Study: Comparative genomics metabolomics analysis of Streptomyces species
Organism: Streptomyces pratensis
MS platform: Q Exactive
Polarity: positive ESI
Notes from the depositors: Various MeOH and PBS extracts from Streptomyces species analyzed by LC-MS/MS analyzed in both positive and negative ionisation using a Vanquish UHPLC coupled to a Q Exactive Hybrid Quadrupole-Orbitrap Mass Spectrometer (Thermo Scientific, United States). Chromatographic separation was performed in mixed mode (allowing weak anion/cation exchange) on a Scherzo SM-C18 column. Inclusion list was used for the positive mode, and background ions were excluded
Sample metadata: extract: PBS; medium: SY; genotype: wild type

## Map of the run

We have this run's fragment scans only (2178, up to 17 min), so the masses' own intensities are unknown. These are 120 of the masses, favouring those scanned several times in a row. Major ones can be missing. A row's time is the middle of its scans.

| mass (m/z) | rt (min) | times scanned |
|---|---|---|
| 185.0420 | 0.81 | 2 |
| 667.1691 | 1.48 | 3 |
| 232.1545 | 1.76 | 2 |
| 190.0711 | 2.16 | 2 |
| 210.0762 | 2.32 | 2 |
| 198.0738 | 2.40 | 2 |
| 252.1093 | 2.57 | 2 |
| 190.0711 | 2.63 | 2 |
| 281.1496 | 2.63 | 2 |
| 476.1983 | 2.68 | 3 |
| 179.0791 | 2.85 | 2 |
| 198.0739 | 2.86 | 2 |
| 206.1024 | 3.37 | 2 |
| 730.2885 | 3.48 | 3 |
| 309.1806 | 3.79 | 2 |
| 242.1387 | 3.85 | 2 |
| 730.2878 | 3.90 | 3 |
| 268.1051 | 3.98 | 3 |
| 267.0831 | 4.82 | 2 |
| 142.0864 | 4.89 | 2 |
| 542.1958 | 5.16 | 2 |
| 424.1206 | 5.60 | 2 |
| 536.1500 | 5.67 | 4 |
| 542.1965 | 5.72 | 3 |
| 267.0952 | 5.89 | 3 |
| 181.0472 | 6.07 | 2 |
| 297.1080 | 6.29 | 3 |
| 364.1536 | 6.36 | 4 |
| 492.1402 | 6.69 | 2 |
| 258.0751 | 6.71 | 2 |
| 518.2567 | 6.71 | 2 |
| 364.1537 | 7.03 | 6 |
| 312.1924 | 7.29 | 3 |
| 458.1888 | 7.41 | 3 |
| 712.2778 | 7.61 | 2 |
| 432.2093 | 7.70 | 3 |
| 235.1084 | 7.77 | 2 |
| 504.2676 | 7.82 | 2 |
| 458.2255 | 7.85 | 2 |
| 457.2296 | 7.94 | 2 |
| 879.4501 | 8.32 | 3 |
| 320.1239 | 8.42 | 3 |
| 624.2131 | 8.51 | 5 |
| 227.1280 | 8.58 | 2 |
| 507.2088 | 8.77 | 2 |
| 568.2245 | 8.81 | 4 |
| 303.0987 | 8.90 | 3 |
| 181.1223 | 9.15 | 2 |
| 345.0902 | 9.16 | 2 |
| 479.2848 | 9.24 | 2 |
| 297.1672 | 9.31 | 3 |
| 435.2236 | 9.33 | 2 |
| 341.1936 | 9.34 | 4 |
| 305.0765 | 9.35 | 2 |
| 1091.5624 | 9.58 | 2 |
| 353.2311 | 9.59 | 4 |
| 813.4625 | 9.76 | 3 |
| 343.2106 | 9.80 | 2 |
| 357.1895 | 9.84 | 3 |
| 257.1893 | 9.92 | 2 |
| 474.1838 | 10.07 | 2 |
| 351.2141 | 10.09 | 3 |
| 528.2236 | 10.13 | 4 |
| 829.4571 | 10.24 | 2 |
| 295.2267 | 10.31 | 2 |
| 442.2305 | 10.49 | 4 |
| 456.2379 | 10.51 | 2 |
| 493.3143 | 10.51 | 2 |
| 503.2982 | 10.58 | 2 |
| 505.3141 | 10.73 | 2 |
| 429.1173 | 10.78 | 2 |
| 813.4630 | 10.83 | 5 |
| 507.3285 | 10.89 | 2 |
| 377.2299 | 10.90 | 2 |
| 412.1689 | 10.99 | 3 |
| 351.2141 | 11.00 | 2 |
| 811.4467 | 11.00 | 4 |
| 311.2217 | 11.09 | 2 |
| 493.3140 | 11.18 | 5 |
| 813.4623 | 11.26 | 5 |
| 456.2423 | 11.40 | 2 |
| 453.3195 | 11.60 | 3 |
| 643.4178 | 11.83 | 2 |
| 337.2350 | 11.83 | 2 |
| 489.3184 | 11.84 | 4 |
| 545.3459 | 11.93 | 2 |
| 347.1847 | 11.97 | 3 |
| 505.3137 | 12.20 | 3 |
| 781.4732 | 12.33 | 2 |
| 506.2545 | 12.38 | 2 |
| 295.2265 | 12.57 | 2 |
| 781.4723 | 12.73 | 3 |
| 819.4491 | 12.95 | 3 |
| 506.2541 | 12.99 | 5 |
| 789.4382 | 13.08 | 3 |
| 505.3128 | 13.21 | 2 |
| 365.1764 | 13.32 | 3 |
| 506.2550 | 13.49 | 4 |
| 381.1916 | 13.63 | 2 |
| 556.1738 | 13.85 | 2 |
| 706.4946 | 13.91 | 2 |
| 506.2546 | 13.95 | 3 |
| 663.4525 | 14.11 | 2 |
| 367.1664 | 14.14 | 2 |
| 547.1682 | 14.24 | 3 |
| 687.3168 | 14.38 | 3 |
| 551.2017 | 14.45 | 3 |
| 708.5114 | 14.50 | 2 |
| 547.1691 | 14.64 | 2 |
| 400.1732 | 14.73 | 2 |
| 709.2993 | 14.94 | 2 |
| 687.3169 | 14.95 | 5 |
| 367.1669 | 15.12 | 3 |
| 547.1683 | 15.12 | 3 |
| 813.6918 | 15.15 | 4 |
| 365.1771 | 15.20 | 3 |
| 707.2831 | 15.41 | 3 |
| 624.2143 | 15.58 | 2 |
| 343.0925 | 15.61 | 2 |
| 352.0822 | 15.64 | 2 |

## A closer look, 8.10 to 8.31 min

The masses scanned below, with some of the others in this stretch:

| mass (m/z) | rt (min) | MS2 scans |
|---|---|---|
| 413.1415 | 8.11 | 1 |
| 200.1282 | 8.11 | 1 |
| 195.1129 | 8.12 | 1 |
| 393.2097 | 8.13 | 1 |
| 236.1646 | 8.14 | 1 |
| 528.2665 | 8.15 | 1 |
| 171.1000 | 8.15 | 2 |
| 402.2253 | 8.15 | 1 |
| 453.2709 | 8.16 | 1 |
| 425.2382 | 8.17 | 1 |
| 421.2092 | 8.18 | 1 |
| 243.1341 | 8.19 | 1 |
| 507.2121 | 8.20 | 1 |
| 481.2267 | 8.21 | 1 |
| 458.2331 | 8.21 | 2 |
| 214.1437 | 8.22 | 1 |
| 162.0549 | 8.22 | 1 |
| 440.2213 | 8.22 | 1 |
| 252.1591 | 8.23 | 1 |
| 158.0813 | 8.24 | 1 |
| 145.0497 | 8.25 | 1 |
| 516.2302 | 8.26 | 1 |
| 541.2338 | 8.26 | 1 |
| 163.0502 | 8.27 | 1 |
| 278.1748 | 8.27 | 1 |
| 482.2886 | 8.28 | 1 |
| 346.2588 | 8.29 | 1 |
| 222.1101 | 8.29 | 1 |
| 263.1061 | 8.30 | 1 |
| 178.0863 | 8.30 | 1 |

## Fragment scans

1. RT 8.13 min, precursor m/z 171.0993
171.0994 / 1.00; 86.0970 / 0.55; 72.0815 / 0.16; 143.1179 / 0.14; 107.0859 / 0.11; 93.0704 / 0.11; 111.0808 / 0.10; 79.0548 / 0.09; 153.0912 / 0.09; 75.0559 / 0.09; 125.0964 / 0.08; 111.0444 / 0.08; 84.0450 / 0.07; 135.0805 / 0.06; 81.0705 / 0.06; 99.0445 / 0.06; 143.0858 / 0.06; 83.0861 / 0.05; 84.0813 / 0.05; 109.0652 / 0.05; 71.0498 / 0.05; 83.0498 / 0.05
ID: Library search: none. No formula scored well. Small ions: 111.0444 C6H7O2+, 99.0445 C5H7O2+.

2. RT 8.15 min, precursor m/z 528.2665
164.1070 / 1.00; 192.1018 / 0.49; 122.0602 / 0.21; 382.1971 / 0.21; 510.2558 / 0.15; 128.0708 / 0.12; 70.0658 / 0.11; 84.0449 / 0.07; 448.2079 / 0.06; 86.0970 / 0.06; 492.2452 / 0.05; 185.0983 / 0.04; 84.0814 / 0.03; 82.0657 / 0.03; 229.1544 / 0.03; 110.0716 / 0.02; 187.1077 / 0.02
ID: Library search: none. No formula scored well. Mass differences fit H2O to 510.2558. Small ions: 164.1070 C10H14NO+, 128.0708 C6H10NO2+, 122.0602 C7H8NO+, 86.0970 C5H12N+, 84.0449 C4H6NO+, 70.0658 C4H8N+.

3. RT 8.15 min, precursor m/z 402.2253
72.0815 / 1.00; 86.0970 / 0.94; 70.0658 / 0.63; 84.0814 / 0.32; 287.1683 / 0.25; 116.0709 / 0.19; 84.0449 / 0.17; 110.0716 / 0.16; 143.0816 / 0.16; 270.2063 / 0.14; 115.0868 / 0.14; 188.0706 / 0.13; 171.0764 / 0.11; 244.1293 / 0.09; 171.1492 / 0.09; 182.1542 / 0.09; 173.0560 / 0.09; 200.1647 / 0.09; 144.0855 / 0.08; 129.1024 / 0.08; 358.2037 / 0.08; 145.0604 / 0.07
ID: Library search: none. No formula scored well. Small ions: 173.0560 C6H9N2O4+, 171.1492 C9H19N2O+, 171.0764 C7H11N2O3+, 143.0816 C6H11N2O2+, 129.1024 C6H13N2O+, 116.0709 C5H10NO2+, 115.0868 C5H11N2O+, 110.0716 C5H8N3+, 86.0970 C5H12N+, 84.0814 C5H10N+, 84.0449 C4H6NO+, 72.0815 C4H10N+, 70.0658 C4H8N+. Possible markers: 110.0716 (histidine immonium), 86.0970 (leucine or isoleucine immonium), 84.0814 (lysine or pipecolate immonium).

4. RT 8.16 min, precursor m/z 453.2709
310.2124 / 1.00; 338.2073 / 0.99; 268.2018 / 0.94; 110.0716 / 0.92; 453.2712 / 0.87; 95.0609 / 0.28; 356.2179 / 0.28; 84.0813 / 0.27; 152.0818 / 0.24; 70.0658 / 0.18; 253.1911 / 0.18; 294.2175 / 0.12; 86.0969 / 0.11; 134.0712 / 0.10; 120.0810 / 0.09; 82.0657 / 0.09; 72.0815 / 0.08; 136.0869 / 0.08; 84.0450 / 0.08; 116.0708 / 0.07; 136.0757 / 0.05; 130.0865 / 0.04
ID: C22H37N4O6+; most likely C22H36N4O6 as [M+H]+. No structure assigned. (p = 0.74).
Assigned peaks:
  m/z 70.0658 C4H8N+
  m/z 72.0815 C4H10N+
  m/z 82.0657 C5H8N+
  m/z 84.0450 C4H6NO+
  m/z 84.0813 C5H10N+
  m/z 86.0969 C5H12N+
  m/z 95.0609 C5H7N2+
  m/z 110.0716 C5H8N3+
  m/z 116.0708 C5H10NO2+
  m/z 120.0810 C8H10N+
  m/z 130.0865 C6H12NO2+
  m/z 134.0712 C7H8N3+
  m/z 136.0757 C8H10NO+
  m/z 136.0869 C7H10N3+
  m/z 152.0818 C7H10N3O+
  m/z 253.1911 C14H25N2O2+
  m/z 268.2018 C14H26N3O2+ loss of C8H11NO4
  m/z 294.2175 C16H28N3O2+ loss of C6H9NO4
  m/z 310.2124 C16H28N3O3+ loss of C6H9NO3
  m/z 338.2073 C17H28N3O4+ loss of C5H9NO2
  m/z 356.2179 C17H30N3O5+ loss of C5H7NO
  m/z 453.2712 precursor

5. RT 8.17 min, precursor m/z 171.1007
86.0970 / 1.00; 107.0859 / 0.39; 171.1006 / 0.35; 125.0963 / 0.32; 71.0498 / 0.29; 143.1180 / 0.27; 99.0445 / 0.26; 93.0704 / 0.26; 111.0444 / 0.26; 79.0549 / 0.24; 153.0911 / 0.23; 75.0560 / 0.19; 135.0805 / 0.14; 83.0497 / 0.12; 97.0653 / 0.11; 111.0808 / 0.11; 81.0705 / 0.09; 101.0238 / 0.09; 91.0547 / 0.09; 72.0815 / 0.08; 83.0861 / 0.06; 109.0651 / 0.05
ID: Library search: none. No formula scored well. Mass differences fit H2O to 153.0911, 2 H2O to 135.0805, CH2O2 to 125.0963, CH2O2 + H2O to 107.0859. Small ions: 125.0963 C8H13O+, 111.0808 C7H11O+, 111.0444 C6H7O2+, 109.0651 C7H9O+, 107.0859 C8H11+, 101.0238 C4H5O3+, 99.0445 C5H7O2+, 97.0653 C6H9O+, 93.0704 C7H9+, 83.0861 C6H11+, 83.0497 C5H7O+, 81.0705 C6H9+, 79.0549 C6H7+, 71.0498 C4H7O+.

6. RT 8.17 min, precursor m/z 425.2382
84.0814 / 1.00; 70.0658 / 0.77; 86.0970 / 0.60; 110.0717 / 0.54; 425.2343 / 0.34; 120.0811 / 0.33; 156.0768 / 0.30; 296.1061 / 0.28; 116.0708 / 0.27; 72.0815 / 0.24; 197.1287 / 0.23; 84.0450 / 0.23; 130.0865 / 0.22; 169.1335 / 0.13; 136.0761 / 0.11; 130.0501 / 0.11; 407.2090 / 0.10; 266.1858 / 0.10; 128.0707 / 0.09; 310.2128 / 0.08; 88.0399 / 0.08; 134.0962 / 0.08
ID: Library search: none. No formula scored well. Small ions: 169.1335 C9H17N2O+, 156.0768 C6H10N3O2+, 136.0761 C8H10NO+, 134.0962 C9H12N+, 130.0865 C6H12NO2+, 130.0501 C5H8NO3+, 128.0707 C6H10NO2+, 120.0811 C8H10N+, 116.0708 C5H10NO2+, 110.0717 C5H8N3+, 88.0399 C3H6NO2+, 86.0970 C5H12N+, 84.0814 C5H10N+, 84.0450 C4H6NO+, 72.0815 C4H10N+, 70.0658 C4H8N+. Possible markers: 120.0811 (phenylalanine immonium), 110.0717 (histidine immonium), 86.0970 (leucine or isoleucine immonium).

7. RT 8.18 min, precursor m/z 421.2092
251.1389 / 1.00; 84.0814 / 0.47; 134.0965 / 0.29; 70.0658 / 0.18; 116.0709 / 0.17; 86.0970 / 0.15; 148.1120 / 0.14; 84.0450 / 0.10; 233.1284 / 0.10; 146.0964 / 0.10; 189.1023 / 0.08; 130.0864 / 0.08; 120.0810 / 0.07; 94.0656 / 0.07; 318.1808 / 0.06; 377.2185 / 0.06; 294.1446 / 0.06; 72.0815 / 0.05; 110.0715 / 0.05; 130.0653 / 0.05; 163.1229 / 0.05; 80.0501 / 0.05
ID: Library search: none. No formula scored well. Small ions: 163.1229 C10H15N2+, 148.1120 C10H14N+, 146.0964 C10H12N+, 134.0965 C9H12N+, 130.0864 C6H12NO2+, 130.0653 C9H8N+, 120.0810 C8H10N+, 116.0709 C5H10NO2+, 110.0715 C5H8N3+, 94.0656 C6H8N+, 86.0970 C5H12N+, 84.0814 C5H10N+, 84.0450 C4H6NO+, 72.0815 C4H10N+, 70.0658 C4H8N+. Possible markers: 84.0814 (lysine or pipecolate immonium), 70.0658 (proline immonium).

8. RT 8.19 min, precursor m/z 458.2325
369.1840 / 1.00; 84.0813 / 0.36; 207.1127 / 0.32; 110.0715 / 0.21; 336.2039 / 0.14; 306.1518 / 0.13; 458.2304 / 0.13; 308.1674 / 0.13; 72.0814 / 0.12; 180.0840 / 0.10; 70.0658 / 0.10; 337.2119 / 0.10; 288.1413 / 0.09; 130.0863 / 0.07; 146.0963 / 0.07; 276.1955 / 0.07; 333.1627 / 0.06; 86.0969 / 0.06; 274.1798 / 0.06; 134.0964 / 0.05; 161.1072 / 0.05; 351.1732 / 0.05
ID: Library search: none. Formula candidates: C21H36N3O6S+ 0.11. Small ions: 161.1072 C10H13N2+, 146.0963 C10H12N+, 134.0964 C9H12N+, 130.0863 C6H12NO2+, 110.0715 C5H8N3+, 86.0969 C5H12N+, 84.0813 C5H10N+, 72.0814 C4H10N+, 70.0658 C4H8N+. Possible markers: 110.0715 (histidine immonium), 84.0813 (lysine or pipecolate immonium).

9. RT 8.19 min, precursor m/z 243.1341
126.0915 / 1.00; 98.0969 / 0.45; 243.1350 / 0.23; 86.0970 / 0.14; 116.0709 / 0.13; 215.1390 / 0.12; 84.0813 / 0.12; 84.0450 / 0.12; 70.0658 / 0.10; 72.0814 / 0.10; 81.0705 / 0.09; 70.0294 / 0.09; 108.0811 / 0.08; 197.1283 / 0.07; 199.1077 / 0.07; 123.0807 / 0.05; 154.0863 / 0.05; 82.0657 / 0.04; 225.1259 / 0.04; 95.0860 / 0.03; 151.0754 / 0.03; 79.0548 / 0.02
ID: Ion formula C11H19N2O4+; adduct and structure open. (p = 0.99).
Assigned peaks:
  m/z 70.0294 C3H4NO+ loss of C8H15NO3
  m/z 70.0658 C4H8N+ loss of C7H11NO4
  m/z 72.0814 C4H10N+ loss of C7H9NO4
  m/z 81.0705 C6H9+ loss of C5H10N2O4
  m/z 82.0657 C5H8N+ loss of C6H11NO4
  m/z 84.0450 C4H6NO+ loss of C7H13NO3
  m/z 84.0813 C5H10N+ loss of C6H9NO4
  m/z 86.0970 C5H12N+ loss of C6H7NO4
  m/z 98.0969 C6H12N+ loss of C5H7NO4
  m/z 108.0811 C7H10N+ loss of C4H9NO4
  m/z 116.0709 C5H10NO2+ loss of C6H9NO2
  m/z 123.0807 C8H11O+ loss of C3H8N2O3
  m/z 126.0915 C7H12NO+ loss of C4H7NO3
  m/z 154.0863 C8H12NO2+ loss of C3H7NO2
  m/z 197.1283 C10H17N2O2+ loss of CH2O2
  m/z 199.1077 C9H15N2O3+ loss of C2H4O
  m/z 215.1390 C10H19N2O3+ loss of CO
  m/z 243.1350 precursor

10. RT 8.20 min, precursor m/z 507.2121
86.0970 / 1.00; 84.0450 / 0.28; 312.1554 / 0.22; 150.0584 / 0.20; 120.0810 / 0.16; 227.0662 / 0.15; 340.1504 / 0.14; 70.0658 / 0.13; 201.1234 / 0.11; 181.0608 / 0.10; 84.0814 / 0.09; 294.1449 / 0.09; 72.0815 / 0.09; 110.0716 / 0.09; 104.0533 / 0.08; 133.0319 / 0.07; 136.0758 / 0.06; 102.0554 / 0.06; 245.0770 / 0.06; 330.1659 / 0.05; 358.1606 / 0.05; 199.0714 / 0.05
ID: C20H35N4O9S+; most likely C20H34N4O9S as [M+H]+. No structure assigned. (p = 0.97).
Chance of each structure for C20H34N4O9S [M+H]+:
  CSCCC(NC(=O)C(CC(C)C)NC(=O)C(CC(=O)O)NC(=O)C(N)CCC(=O)O)C(=O)O (in silico) (0.10)
  CCC(C)C(NC(=O)C(CC(=O)O)NC(=O)C(N)CCC(=O)O)C(=O)NC(CCSC)C(=O)O (in silico) (0.05)
  none of these (0.85)
Assigned peaks:
  m/z 70.0658 C4H8N+
  m/z 72.0815 C4H10N+
  m/z 84.0450 C4H6NO+
  m/z 84.0814 C5H10N+
  m/z 86.0970 C5H12N+
  m/z 102.0554 C4H8NO2+
  m/z 104.0533 C4H10NS+
  m/z 110.0716 C5H8N3+
  m/z 120.0810 C8H10N+
  m/z 133.0319 C5H9O2S+
  m/z 136.0758 C8H10NO+
  m/z 150.0584 C5H12NO2S+
  m/z 181.0608 C8H9N2O3+
  m/z 199.0714 C8H11N2O4+
  m/z 201.1234 C9H17N2O3+
  m/z 227.0662 C9H11N2O5+
  m/z 245.0770 C9H13N2O6+
  m/z 294.1449 C14H20N3O4+
  m/z 312.1554 C14H22N3O5+ loss of C6H13NO4S
  m/z 330.1659 C14H24N3O6+ loss of C6H11NO3S
  m/z 340.1504 C15H22N3O6+ loss of C5H13NO3S
  m/z 358.1606 C15H24N3O7+ loss of C5H11NO2S

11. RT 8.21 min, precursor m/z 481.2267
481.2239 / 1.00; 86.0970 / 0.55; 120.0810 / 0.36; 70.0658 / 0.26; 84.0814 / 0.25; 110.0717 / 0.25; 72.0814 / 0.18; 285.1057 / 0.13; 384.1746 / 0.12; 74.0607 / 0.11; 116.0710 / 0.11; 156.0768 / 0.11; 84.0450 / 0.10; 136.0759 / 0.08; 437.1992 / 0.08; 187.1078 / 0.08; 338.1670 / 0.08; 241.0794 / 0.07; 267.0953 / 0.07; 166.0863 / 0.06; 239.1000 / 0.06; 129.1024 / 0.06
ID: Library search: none. Formula candidates: C26H33N4O3S+ 0.15. Small ions: 156.0768 C6H10N3O2+, 136.0759 C8H10NO+, 129.1024 C6H13N2O+, 120.0810 C8H10N+, 116.0710 C5H10NO2+, 110.0717 C5H8N3+, 86.0970 C5H12N+, 84.0814 C5H10N+, 84.0450 C4H6NO+, 74.0607 C3H8NO+, 72.0814 C4H10N+, 70.0658 C4H8N+. Possible markers: 136.0759 (tyrosine immonium), 120.0810 (phenylalanine immonium), 110.0717 (histidine immonium).

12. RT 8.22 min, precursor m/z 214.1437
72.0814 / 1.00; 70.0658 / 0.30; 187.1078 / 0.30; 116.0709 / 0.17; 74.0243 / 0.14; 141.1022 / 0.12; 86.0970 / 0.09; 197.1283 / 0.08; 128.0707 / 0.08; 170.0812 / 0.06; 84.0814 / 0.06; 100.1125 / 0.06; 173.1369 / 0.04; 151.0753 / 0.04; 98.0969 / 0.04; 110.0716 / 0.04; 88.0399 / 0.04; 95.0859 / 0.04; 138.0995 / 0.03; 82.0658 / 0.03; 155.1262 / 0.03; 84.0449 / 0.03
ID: C11H20NO3+; most likely C11H19NO3 as [M+H]+. No structure assigned. (p = 0.84).
Assigned peaks:
  m/z 70.0658 C4H8N+ loss of C7H12O3
  m/z 72.0814 C4H10N+ loss of C7H10O3
  m/z 74.0243 C2H4NO2+ loss of C9H16O
  m/z 84.0814 C5H10N+ loss of C6H10O3
  m/z 86.0970 C5H12N+ loss of C6H8O3
  m/z 100.1125 C6H14N+ loss of C5H6O3
  m/z 116.0709 C5H10NO2+ loss of C6H10O
  m/z 128.0707 C6H10NO2+ loss of C5H10O
  m/z 151.0753 C9H11O2+
  m/z 170.0812 C8H12NO3+ loss of C3H8

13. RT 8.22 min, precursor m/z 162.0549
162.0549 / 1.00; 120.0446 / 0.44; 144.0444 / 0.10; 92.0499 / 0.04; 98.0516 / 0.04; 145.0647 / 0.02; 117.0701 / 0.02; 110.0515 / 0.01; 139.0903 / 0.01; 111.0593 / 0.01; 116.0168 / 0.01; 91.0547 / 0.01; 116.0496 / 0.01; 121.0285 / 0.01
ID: Ion formula C9H8NO2+; adduct and structure open. (p = 1.00).
Assigned peaks:
  m/z 92.0499 C6H6N+ loss of C3H2O2
  m/z 120.0446 C7H6NO+ loss of C2H2O
  m/z 144.0444 C9H6NO+ loss of H2O
  m/z 162.0549 precursor

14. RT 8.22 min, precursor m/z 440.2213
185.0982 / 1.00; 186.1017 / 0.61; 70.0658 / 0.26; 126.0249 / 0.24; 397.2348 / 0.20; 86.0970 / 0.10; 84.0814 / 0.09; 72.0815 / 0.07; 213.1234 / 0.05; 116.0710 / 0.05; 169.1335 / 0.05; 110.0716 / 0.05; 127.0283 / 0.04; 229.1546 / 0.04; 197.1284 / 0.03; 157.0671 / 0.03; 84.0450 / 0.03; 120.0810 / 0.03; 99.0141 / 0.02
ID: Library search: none. No formula scored well. Small ions: 116.0710 C5H10NO2+, 86.0970 C5H12N+, 84.0814 C5H10N+, 72.0815 C4H10N+, 70.0658 C4H8N+. Possible markers: 70.0658 (proline immonium).

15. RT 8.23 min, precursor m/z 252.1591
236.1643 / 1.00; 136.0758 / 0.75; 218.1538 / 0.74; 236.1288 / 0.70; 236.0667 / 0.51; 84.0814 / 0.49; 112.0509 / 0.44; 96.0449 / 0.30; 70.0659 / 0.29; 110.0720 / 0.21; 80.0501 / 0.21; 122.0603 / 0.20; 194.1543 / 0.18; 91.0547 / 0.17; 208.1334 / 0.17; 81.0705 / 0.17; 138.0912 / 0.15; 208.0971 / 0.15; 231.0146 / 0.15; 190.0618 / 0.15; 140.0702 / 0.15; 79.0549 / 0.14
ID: Ion formula C14H22NO3+; adduct and structure open. (p = 0.91).
Assigned peaks:
  m/z 70.0659 C4H8N+ loss of C10H14O3
  m/z 79.0549 C6H7+ loss of C8H15NO3
  m/z 80.0501 C5H6N+ loss of C9H16O3
  m/z 81.0705 C6H9+ loss of C8H13NO3
  m/z 84.0814 C5H10N+ loss of C9H12O3
  m/z 91.0547 C7H7+ loss of C7H15NO3
  m/z 96.0449 C5H6NO+ loss of C9H16O2
  m/z 122.0603 C7H8NO+ loss of C7H14O2
  m/z 136.0758 C8H10NO+ loss of C6H12O2
  m/z 138.0912 C8H12NO+ loss of C6H10O2
  m/z 140.0702 C7H10NO2+ loss of C7H12O
  m/z 194.1543 C12H20NO+ loss of C2H2O2
  m/z 208.0971 C11H14NO3+ loss of C3H8
  m/z 208.1334 C12H18NO2+ loss of C2H4O
  m/z 236.1288 C13H18NO3+ loss of CH4

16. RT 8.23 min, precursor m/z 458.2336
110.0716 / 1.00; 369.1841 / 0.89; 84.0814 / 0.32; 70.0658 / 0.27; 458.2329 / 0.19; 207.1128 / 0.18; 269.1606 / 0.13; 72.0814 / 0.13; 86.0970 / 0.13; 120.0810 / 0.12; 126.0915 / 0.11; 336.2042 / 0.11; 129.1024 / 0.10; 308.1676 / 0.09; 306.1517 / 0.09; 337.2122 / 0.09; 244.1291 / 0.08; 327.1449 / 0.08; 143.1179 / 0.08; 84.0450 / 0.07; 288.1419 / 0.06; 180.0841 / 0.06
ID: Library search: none. No formula scored well. Small ions: 143.1179 C7H15N2O+, 129.1024 C6H13N2O+, 126.0915 C7H12NO+, 120.0810 C8H10N+, 110.0716 C5H8N3+, 86.0970 C5H12N+, 84.0814 C5H10N+, 84.0450 C4H6NO+, 72.0814 C4H10N+, 70.0658 C4H8N+. Possible markers: 110.0716 (histidine immonium), 84.0814 (lysine or pipecolate immonium), 70.0658 (proline immonium).

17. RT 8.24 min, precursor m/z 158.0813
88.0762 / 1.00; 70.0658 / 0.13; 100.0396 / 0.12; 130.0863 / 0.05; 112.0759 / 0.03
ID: Ion formula C7H12NO3+; adduct and structure open. (p = 0.97). Likely class: Carboxylic acids and derivatives.
Assigned peaks:
  m/z 70.0658 C4H8N+ loss of C3H4O3
  m/z 88.0762 C4H10NO+ loss of C3H2O2
  m/z 100.0396 C4H6NO2+ loss of C3H6O
  m/z 130.0863 C6H12NO2+ loss of CO

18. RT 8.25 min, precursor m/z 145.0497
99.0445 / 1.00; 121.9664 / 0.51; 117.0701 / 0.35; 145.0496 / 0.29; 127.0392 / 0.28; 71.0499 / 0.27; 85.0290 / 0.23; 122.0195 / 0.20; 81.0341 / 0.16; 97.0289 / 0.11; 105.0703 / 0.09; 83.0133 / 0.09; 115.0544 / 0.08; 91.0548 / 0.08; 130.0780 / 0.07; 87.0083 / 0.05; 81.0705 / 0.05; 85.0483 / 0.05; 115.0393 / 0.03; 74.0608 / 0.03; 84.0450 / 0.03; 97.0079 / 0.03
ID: Ion formula C6H9O4+; adduct and structure open. (p = 1.00).
Assigned peaks:
  m/z 71.0499 C4H7O+ loss of C2H2O3
  m/z 81.0341 C5H5O+ loss of CH2O2 + H2O
  m/z 83.0133 C4H3O2+ loss of C2H6O2
  m/z 85.0290 C4H5O2+ loss of C2H4O2
  m/z 87.0083 C3H3O3+ loss of C3H6O
  m/z 97.0289 C5H5O2+ loss of CH4O2
  m/z 99.0445 C5H7O2+ loss of CH2O2
  m/z 127.0392 C6H7O3+ loss of H2O
  m/z 145.0496 precursor

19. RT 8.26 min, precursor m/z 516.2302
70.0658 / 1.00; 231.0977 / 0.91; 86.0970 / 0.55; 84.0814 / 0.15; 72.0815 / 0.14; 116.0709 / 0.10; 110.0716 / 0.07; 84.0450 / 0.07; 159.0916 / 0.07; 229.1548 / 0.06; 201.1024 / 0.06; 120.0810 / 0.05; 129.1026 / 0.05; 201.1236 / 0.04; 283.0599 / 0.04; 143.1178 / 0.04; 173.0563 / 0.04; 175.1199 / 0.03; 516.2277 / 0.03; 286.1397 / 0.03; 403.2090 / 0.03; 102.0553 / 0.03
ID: Ion formula probably C21H34N5O10+. (p = 0.59).
Chance of each structure for C21H33N5O10 [M+H]+:
  CCC(C)C(NC(=O)C(CC(=O)O)NC(=O)CN)C(=O)NC(CC(=O)O)C(=O)N1CCCC1C(=O)O (in silico) (0.11)
  CC(C)C(NC(=O)CNC(=O)C(N)CCC(=O)O)C(=O)N1CCCC1C(=O)NC(CC(=O)O)C(=O)O (in silico) (0.03)
  none of these (0.86)
Assigned peaks:
  m/z 70.0658 C4H8N+
  m/z 72.0815 C4H10N+
  m/z 84.0450 C4H6NO+
  m/z 84.0814 C5H10N+
  m/z 86.0970 C5H12N+
  m/z 110.0716 C5H8N3+
  m/z 116.0709 C5H10NO2+
  m/z 120.0810 C8H10N+
  m/z 129.1026 C6H13N2O+
  m/z 159.0916 C10H11N2+
  m/z 201.1024 C12H13N2O+
  m/z 201.1236 C9H17N2O3+
  m/z 229.1548 C11H21N2O3+
  m/z 231.0977 C9H15N2O5+
  m/z 283.0599 C16H11O5+
  m/z 516.2277 precursor

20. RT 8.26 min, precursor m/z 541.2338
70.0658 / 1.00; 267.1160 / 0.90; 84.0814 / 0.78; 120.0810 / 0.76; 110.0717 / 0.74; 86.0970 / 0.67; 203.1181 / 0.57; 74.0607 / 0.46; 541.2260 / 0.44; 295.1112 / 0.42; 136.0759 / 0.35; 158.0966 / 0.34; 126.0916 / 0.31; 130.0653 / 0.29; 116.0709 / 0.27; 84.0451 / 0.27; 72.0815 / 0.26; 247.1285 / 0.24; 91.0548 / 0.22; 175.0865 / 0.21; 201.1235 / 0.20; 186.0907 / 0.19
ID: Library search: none. No formula scored well. Small ions: 158.0966 C11H12N+, 136.0759 C8H10NO+, 130.0653 C9H8N+, 126.0916 C7H12NO+, 120.0810 C8H10N+, 116.0709 C5H10NO2+, 110.0717 C5H8N3+, 91.0548 C7H7+, 86.0970 C5H12N+, 84.0814 C5H10N+, 84.0451 C4H6NO+, 74.0607 C3H8NO+, 72.0815 C4H10N+, 70.0658 C4H8N+. Possible markers: 136.0759 (tyrosine immonium), 130.0653 (indole methylene), 120.0810 (phenylalanine immonium).

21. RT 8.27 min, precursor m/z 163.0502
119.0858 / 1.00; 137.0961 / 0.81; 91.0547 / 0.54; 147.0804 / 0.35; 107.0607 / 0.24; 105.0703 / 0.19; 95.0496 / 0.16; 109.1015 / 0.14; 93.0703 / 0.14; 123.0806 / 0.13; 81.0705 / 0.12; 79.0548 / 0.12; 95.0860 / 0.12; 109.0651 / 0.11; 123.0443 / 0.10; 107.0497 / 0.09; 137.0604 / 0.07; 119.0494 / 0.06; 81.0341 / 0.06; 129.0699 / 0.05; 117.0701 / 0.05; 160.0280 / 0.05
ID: Ion formula probably C8H7N2O2+. A better scan would help confirm this. Some main peaks are unassigned, so the spectrum may be mixed.

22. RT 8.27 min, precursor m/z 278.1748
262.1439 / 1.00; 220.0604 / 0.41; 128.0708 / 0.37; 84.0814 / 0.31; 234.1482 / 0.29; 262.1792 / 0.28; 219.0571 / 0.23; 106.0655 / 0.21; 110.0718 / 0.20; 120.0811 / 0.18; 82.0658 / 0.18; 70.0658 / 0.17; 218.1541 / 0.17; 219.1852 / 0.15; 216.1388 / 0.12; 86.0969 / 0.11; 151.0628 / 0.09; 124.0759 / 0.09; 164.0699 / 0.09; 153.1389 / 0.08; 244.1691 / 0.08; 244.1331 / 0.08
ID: C16H24NO3+; most likely C16H23NO3 as [M+H]+. No structure assigned. (p = 0.85).
Assigned peaks:
  m/z 70.0658 C4H8N+
  m/z 82.0658 C5H8N+ loss of C11H16O3
  m/z 84.0814 C5H10N+ loss of C11H14O3
  m/z 86.0969 C5H12N+ loss of C11H12O3
  m/z 106.0655 C7H8N+ loss of C9H16O3
  m/z 120.0811 C8H10N+ loss of C8H14O3
  m/z 124.0759 C7H10NO+ loss of C9H14O2
  m/z 128.0708 C6H10NO2+ loss of C10H14O
  m/z 216.1388 C14H18NO+ loss of C2H6O2
  m/z 218.1541 C14H20NO+ loss of C2H4O2
  m/z 244.1331 C15H18NO2+
  m/z 262.1439 C15H20NO3+ loss of CH4

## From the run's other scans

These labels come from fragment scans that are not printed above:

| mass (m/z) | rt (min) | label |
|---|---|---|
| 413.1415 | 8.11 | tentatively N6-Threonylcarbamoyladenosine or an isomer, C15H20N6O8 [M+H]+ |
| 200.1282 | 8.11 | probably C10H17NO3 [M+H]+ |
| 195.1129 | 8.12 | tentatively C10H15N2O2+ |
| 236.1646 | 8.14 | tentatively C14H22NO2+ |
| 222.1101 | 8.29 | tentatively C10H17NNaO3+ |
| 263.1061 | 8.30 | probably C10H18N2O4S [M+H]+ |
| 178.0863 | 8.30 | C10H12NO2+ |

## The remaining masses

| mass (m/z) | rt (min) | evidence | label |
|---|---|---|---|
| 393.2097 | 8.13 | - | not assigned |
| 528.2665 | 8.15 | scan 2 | not assigned |
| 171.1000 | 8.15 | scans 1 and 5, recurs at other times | not assigned (perhaps background, or a peak's tail) |
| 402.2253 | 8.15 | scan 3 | not assigned |
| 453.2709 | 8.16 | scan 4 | probably C22H36N4O6 [M+H]+ |
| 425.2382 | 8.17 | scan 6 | not assigned |
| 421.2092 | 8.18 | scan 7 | not assigned |
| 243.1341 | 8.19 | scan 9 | C11H19N2O4+ |
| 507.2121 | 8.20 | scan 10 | probably C20H34N4O9S [M+H]+ |
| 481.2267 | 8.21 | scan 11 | not assigned |
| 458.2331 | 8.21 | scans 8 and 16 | not assigned |
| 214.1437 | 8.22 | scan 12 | probably C11H19NO3 [M+H]+ |
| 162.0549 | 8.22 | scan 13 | C9H8NO2+ |
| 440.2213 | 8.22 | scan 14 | not assigned |
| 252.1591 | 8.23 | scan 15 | C14H22NO3+ |
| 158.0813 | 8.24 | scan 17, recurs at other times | C7H12NO3+ (perhaps background, or a peak's tail) |
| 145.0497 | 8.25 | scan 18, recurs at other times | C6H9O4+ (perhaps background, or a peak's tail) |
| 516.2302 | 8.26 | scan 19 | tentatively C21H34N5O10+ |
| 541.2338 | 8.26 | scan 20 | not assigned |
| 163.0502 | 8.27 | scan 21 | tentatively C8H7N2O2+ (the spectrum may be mixed) |
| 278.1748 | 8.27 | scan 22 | probably C16H23NO3 [M+H]+ |
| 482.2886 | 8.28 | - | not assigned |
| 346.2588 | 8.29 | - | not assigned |